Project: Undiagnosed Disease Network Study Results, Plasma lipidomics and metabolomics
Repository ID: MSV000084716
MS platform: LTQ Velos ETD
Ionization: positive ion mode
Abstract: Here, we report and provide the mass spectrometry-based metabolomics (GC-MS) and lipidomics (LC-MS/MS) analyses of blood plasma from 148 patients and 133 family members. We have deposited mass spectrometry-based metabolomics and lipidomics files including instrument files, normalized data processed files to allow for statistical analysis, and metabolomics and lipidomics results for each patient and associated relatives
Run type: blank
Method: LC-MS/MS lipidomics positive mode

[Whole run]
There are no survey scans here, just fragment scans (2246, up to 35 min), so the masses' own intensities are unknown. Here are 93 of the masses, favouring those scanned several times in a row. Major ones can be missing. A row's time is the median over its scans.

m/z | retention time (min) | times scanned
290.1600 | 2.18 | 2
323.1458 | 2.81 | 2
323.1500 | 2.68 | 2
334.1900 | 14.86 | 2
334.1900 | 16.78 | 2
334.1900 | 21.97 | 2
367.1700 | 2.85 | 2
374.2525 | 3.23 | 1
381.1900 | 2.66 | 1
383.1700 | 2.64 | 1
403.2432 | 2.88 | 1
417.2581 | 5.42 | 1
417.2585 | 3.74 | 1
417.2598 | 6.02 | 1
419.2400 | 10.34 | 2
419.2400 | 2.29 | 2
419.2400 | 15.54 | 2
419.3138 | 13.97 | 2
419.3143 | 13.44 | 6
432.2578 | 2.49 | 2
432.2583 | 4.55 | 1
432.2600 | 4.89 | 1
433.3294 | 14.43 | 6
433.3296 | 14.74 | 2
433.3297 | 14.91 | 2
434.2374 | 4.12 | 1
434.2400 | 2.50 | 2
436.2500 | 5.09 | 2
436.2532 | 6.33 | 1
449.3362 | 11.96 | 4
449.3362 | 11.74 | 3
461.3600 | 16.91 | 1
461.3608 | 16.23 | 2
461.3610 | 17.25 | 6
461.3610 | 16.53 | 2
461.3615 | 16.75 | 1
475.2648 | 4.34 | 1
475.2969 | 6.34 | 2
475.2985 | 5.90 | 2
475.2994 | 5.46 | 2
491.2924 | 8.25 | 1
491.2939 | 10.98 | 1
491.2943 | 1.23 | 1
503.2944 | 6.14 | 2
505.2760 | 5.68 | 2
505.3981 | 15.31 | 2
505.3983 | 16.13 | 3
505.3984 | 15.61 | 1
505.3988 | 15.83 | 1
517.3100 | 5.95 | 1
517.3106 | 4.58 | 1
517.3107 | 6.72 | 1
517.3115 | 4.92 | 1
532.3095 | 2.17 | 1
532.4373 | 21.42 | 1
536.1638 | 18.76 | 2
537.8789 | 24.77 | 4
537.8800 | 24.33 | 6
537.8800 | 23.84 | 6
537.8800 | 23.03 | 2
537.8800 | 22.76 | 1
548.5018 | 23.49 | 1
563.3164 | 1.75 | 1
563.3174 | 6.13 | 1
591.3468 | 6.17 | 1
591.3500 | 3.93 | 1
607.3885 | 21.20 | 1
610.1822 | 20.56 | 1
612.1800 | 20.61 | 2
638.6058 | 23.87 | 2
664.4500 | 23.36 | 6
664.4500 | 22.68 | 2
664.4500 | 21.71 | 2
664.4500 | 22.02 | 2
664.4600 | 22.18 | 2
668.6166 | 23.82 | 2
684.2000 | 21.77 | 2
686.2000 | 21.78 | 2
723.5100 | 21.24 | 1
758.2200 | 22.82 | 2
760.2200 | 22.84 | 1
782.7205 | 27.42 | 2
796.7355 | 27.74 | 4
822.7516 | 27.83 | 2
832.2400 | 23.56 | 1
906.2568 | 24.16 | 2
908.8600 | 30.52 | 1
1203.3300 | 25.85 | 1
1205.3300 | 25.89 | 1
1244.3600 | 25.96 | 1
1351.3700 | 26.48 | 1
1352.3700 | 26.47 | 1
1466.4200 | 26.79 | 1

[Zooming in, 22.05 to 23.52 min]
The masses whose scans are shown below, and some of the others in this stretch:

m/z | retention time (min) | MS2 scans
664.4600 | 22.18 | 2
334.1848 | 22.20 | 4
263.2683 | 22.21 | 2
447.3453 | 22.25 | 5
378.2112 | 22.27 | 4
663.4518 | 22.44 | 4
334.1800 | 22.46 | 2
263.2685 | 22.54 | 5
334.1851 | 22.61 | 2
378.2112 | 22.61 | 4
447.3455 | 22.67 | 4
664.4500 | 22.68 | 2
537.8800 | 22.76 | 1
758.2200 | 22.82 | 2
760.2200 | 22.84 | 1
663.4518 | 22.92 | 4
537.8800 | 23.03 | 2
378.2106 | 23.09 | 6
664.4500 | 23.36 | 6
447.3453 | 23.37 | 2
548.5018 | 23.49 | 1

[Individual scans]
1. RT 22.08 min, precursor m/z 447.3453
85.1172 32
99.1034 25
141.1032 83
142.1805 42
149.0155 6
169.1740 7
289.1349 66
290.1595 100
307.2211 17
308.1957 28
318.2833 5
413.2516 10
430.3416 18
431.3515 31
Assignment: Best ion formula, uncertain: C28H47O4+. This scan alone may not settle the call. Some main peaks are unassigned, so the spectrum may be mixed.

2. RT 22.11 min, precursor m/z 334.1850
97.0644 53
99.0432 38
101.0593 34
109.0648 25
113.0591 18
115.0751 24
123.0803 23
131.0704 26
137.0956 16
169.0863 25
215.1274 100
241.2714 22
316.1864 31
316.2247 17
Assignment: Best ion formula, uncertain: C15H28NO7+. This scan alone may not settle the call. Estimated probability 0.63.
Fragment ions: 97.0644 C6H9O+ | 99.0432 C5H7O2+ | 101.0593 C5H9O2+ | 109.0648 C7H9O+ | 113.0591 C6H9O2+ | 115.0751 C6H11O2+ | 123.0803 C8H11O+ | 131.0704 C6H11O3+ | 137.0956 C9H13O+ (loss of C6H15NO6) | 169.0863 C9H13O3+ (loss of C6H15NO4) | 215.1274 C11H19O4+ (loss of C4H9NO3)

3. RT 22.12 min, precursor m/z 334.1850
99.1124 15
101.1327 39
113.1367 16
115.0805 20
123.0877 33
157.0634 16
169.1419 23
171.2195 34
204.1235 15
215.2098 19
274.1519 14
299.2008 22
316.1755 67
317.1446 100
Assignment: Best ion formula, uncertain: C15H28NO7+. This scan alone may not settle the call.

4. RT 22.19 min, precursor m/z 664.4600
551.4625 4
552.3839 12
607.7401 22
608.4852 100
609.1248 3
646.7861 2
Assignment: Best ion formula, uncertain: C42H64O4P+. The selected precursor is its M+1 isotope peak.

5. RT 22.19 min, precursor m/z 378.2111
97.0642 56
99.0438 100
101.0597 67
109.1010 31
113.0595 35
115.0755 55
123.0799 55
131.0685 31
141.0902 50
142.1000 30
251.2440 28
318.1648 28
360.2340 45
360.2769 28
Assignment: Best ion formula, uncertain: C17H32NO8+. This scan alone may not settle the call. Estimated probability 0.79.
Fragment ions: 97.0642 C6H9O+ | 99.0438 C5H7O2+ | 101.0597 C5H9O2+ | 109.1010 C8H13+ | 113.0595 C6H9O2+ | 115.0755 C6H11O2+ | 123.0799 C8H11O+ | 141.0902 C8H13O2+

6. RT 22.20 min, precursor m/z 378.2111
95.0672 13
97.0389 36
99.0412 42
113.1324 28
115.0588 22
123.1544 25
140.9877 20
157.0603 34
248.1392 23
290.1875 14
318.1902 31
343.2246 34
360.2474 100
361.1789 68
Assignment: Best ion formula, uncertain: C17H32NO8+. This scan alone may not settle the call.

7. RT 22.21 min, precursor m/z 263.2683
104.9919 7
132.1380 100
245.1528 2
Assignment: Best ion formula, uncertain: C14H35N2O2+. Estimated probability 0.74.
Fragment ions: 132.1380 C7H18NO+ (loss of C7H17NO)

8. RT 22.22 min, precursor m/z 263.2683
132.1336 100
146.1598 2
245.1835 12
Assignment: Best ion formula, uncertain: C14H35N2O2+. This scan alone may not settle the call. Some main peaks are unassigned, so the spectrum may be mixed.

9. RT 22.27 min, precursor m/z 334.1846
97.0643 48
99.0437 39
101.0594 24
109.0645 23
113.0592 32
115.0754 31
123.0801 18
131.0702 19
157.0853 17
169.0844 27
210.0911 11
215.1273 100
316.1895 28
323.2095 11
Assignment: Best ion formula, uncertain: C15H28NO7+. This scan alone may not settle the call. Estimated probability 0.68.
Fragment ions: 97.0643 C6H9O+ | 99.0437 C5H7O2+ | 101.0594 C5H9O2+ | 109.0645 C7H9O+ | 113.0592 C6H9O2+ | 115.0754 C6H11O2+ | 123.0801 C8H11O+ | 131.0702 C6H11O3+ | 157.0853 C8H13O3+ (loss of C7H15NO4) | 215.1273 C11H19O4+ (loss of C4H9NO3)

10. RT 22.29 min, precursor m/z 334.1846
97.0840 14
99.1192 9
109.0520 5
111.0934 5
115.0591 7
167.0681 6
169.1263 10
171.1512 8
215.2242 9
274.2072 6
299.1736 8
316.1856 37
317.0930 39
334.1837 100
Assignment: Best ion formula, uncertain: C15H28NO7+. This scan alone may not settle the call.

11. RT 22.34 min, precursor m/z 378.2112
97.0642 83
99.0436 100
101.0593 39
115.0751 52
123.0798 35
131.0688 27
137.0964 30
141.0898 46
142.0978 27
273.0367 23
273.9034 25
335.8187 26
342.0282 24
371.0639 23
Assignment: Best ion formula, uncertain: C17H32NO8+. This scan alone may not settle the call. Estimated probability 0.77.
Fragment ions: 97.0642 C6H9O+ | 99.0436 C5H7O2+ | 101.0593 C5H9O2+ | 115.0751 C6H11O2+ | 123.0798 C8H11O+ | 137.0964 C9H13O+

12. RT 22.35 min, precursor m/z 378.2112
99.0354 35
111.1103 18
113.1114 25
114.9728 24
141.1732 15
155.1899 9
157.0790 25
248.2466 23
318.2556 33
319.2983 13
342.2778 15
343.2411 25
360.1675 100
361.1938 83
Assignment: Best ion formula, uncertain: C17H32NO8+. This scan alone may not settle the call.

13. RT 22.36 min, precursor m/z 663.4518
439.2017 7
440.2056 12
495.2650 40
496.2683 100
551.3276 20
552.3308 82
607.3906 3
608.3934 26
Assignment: Likely Tris(2,4-di-tert-butylphenyl)phosphate, CC(C)(C)c1ccc(OP(=O)(Oc2ccc(C(C)(C)C)cc2C(C)(C)C)Oc2ccc(C(C)(C)C)cc2C(C)(C)C)c(C(C)(C)C)c1 (C42H63O4P, [M+H]+).

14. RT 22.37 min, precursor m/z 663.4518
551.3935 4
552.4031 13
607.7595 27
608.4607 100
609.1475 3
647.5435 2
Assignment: Composition C42H64O4P+; not identified further. This scan alone may not settle the call. Some main peaks are unassigned, so the spectrum may be mixed.

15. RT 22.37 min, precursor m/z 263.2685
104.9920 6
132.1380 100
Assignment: Best ion formula, uncertain: C14H35N2O2+. Estimated probability 0.74.
Fragment ions: 132.1380 C7H18NO+ (loss of C7H17NO)

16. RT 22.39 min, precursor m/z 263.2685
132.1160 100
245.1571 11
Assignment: Best ion formula, uncertain: C14H35N2O2+. This scan alone may not settle the call. Some main peaks are unassigned, so the spectrum may be mixed.

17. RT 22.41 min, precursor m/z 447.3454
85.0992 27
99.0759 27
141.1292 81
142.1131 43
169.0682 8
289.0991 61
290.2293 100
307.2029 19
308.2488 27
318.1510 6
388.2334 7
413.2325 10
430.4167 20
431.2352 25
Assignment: Best ion formula, uncertain: C28H47O4+. Some main peaks are unassigned, so the spectrum may be mixed.

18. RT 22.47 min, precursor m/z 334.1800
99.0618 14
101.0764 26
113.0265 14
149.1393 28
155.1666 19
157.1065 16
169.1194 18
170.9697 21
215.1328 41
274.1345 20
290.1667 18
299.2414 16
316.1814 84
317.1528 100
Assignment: Losses from the precursor: NH3 to 317.1528. Low-mass fragments fit 149.1393 C5H17N4O+.

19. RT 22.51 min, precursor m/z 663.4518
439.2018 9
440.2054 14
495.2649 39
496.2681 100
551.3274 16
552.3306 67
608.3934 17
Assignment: Likely Tris(2,4-di-tert-butylphenyl)phosphate, CC(C)(C)c1ccc(OP(=O)(Oc2ccc(C(C)(C)C)cc2C(C)(C)C)Oc2ccc(C(C)(C)C)cc2C(C)(C)C)c(C(C)(C)C)c1 (C42H63O4P, [M+H]+). Some main peaks are unassigned, so the spectrum may be mixed.

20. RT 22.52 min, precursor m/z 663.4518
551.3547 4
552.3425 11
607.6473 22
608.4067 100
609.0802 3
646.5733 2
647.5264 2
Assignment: Composition C42H64O4P+; not identified further. This scan alone may not settle the call. Some main peaks are unassigned, so the spectrum may be mixed.

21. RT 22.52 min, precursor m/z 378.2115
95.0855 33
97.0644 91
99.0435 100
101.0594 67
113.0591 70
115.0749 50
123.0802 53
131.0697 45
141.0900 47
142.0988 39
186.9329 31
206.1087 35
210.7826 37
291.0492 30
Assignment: Best ion formula, uncertain: C17H32NO8+. This scan alone may not settle the call. Estimated probability 0.75.
Fragment ions: 95.0855 C7H11+ | 97.0644 C6H9O+ | 99.0435 C5H7O2+ | 101.0594 C5H9O2+ | 113.0591 C6H9O2+ | 115.0749 C6H11O2+ | 123.0802 C8H11O+ | 131.0697 C6H11O3+ | 141.0900 C8H13O2+ | 206.1087 C16H14+•

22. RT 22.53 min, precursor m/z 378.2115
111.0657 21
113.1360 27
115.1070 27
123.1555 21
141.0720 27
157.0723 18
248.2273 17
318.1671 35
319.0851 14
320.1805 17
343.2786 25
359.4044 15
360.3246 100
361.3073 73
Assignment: Best ion formula, uncertain: C17H32NO8+. This scan alone may not settle the call.

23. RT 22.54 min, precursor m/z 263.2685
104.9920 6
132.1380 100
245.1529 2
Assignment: Best ion formula, uncertain: C14H35N2O2+. Estimated probability 0.74.
Fragment ions: 132.1380 C7H18NO+ (loss of C7H17NO)

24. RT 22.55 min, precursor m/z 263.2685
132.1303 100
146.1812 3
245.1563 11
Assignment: Best ion formula, uncertain: C14H35N2O2+. This scan alone may not settle the call. Some main peaks are unassigned, so the spectrum may be mixed.

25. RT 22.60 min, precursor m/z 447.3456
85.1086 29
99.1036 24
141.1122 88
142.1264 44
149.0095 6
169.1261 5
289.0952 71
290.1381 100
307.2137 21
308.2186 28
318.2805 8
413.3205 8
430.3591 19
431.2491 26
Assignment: Best ion formula, uncertain: C28H47O4+. This scan alone may not settle the call. Some main peaks are unassigned, so the spectrum may be mixed.

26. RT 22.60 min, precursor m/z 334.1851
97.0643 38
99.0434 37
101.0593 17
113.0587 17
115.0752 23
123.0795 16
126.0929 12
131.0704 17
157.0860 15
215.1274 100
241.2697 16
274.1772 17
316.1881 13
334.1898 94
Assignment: Best ion formula, uncertain: C15H28NO7+. The call may need more than this one scan. Estimated probability 0.82.
Fragment ions: 97.0643 C6H9O+ | 99.0434 C5H7O2+ | 101.0593 C5H9O2+ | 113.0587 C6H9O2+ | 115.0752 C6H11O2+ | 123.0795 C8H11O+ | 131.0704 C6H11O3+ | 157.0860 C8H13O3+ (loss of C7H15NO4) | 215.1274 C11H19O4+ (loss of C4H9NO3) | 334.1898 precursor

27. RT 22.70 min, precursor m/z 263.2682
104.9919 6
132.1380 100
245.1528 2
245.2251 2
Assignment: Best ion formula, uncertain: C14H35N2O2+. Estimated probability 0.74.
Fragment ions: 132.1380 C7H18NO+ (loss of C7H17NO)

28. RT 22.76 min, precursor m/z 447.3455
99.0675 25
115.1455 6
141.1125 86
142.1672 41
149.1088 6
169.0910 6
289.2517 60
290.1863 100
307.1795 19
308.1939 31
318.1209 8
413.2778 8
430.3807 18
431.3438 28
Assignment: Best ion formula, uncertain: C28H47O4+. This scan alone may not settle the call. Some main peaks are unassigned, so the spectrum may be mixed.

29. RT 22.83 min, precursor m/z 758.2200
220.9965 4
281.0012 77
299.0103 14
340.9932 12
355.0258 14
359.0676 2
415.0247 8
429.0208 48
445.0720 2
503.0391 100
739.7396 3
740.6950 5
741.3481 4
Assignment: Reads as siloxane background ion. This scan alone may not settle the call. Estimated probability 0.93.

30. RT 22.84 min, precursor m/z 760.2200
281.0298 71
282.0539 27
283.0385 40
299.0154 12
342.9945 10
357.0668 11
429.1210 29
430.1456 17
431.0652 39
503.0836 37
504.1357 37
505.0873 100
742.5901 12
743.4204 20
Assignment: Reads as siloxane background ion. This scan alone may not settle the call. Estimated probability 0.93.

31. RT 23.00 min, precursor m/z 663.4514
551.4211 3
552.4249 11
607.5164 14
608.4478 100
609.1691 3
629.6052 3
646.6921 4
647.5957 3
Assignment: Composition C42H64O4P+; not identified further. This scan alone may not settle the call. Some main peaks are unassigned, so the spectrum may be mixed.

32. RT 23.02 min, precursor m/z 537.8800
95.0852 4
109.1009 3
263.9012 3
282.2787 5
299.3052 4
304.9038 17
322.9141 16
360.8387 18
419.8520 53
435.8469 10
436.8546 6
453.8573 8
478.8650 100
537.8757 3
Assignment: Reads as inorganic or metal-containing ion. Estimated probability 0.80.

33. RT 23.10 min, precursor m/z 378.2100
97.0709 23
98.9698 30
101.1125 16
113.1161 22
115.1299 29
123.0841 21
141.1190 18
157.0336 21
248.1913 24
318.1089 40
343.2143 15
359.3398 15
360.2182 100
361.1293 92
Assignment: Best ion formula, uncertain: C17H32NO8+. This scan alone may not settle the call.

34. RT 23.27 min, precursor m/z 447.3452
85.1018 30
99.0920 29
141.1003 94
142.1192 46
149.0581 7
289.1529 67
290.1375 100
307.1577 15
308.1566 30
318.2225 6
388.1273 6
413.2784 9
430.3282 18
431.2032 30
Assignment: Best ion formula, uncertain: C28H47O4+. This scan alone may not settle the call. Some main peaks are unassigned, so the spectrum may be mixed.

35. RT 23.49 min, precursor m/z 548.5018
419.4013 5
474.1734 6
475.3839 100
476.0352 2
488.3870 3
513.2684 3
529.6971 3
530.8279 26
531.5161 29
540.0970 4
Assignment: Composition C35H66NO3+; not identified further. This scan alone may not settle the call. Some main peaks are unassigned, so the spectrum may be mixed.

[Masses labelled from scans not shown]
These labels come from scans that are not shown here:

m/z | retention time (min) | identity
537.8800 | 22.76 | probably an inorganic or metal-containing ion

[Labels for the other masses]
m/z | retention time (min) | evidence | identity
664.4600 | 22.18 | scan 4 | perhaps an isotope peak of C42H64O4P+
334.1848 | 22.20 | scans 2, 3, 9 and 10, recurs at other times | tentatively C15H28NO7+ (perhaps background, or a peak's tail)
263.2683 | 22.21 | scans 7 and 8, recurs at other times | tentatively C14H35N2O2+ (perhaps background, or a peak's tail)
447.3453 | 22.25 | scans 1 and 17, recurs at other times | tentatively C28H47O4+ (the spectrum may be mixed) (perhaps background, or a peak's tail)
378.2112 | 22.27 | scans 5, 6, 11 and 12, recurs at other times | tentatively C17H32NO8+ (perhaps background, or a peak's tail)
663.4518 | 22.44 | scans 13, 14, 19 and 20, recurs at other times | likely Tris(2,4-di-tert-butylphenyl)phosphate, C42H63O4P [M+H]+, usually a lab contaminant (perhaps background, or a peak's tail)
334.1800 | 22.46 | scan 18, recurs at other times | unassigned (perhaps background, or a peak's tail)
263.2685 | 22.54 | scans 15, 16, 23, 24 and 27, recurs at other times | tentatively C14H35N2O2+ (perhaps background, or a peak's tail)
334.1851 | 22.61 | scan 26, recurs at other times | tentatively C15H28NO7+ (perhaps background, or a peak's tail)
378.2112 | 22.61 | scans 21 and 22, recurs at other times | tentatively C17H32NO8+ (perhaps background, or a peak's tail)
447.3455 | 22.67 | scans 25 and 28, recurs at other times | tentatively C28H47O4+ (the spectrum may be mixed) (perhaps background, or a peak's tail)
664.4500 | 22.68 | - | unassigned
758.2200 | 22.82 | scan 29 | probably a siloxane background ion
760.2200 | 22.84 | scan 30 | probably a siloxane background ion
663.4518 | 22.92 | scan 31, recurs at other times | probably C42H64O4P+ (the spectrum may be mixed) (perhaps background, or a peak's tail)
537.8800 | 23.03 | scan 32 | probably an inorganic or metal-containing ion
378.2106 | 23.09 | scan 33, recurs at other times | tentatively C17H32NO8+ (perhaps background, or a peak's tail)
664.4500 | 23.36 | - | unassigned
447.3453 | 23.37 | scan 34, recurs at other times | tentatively C28H47O4+ (the spectrum may be mixed) (perhaps background, or a peak's tail)
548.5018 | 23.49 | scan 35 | probably C35H66NO3+ (the spectrum may be mixed)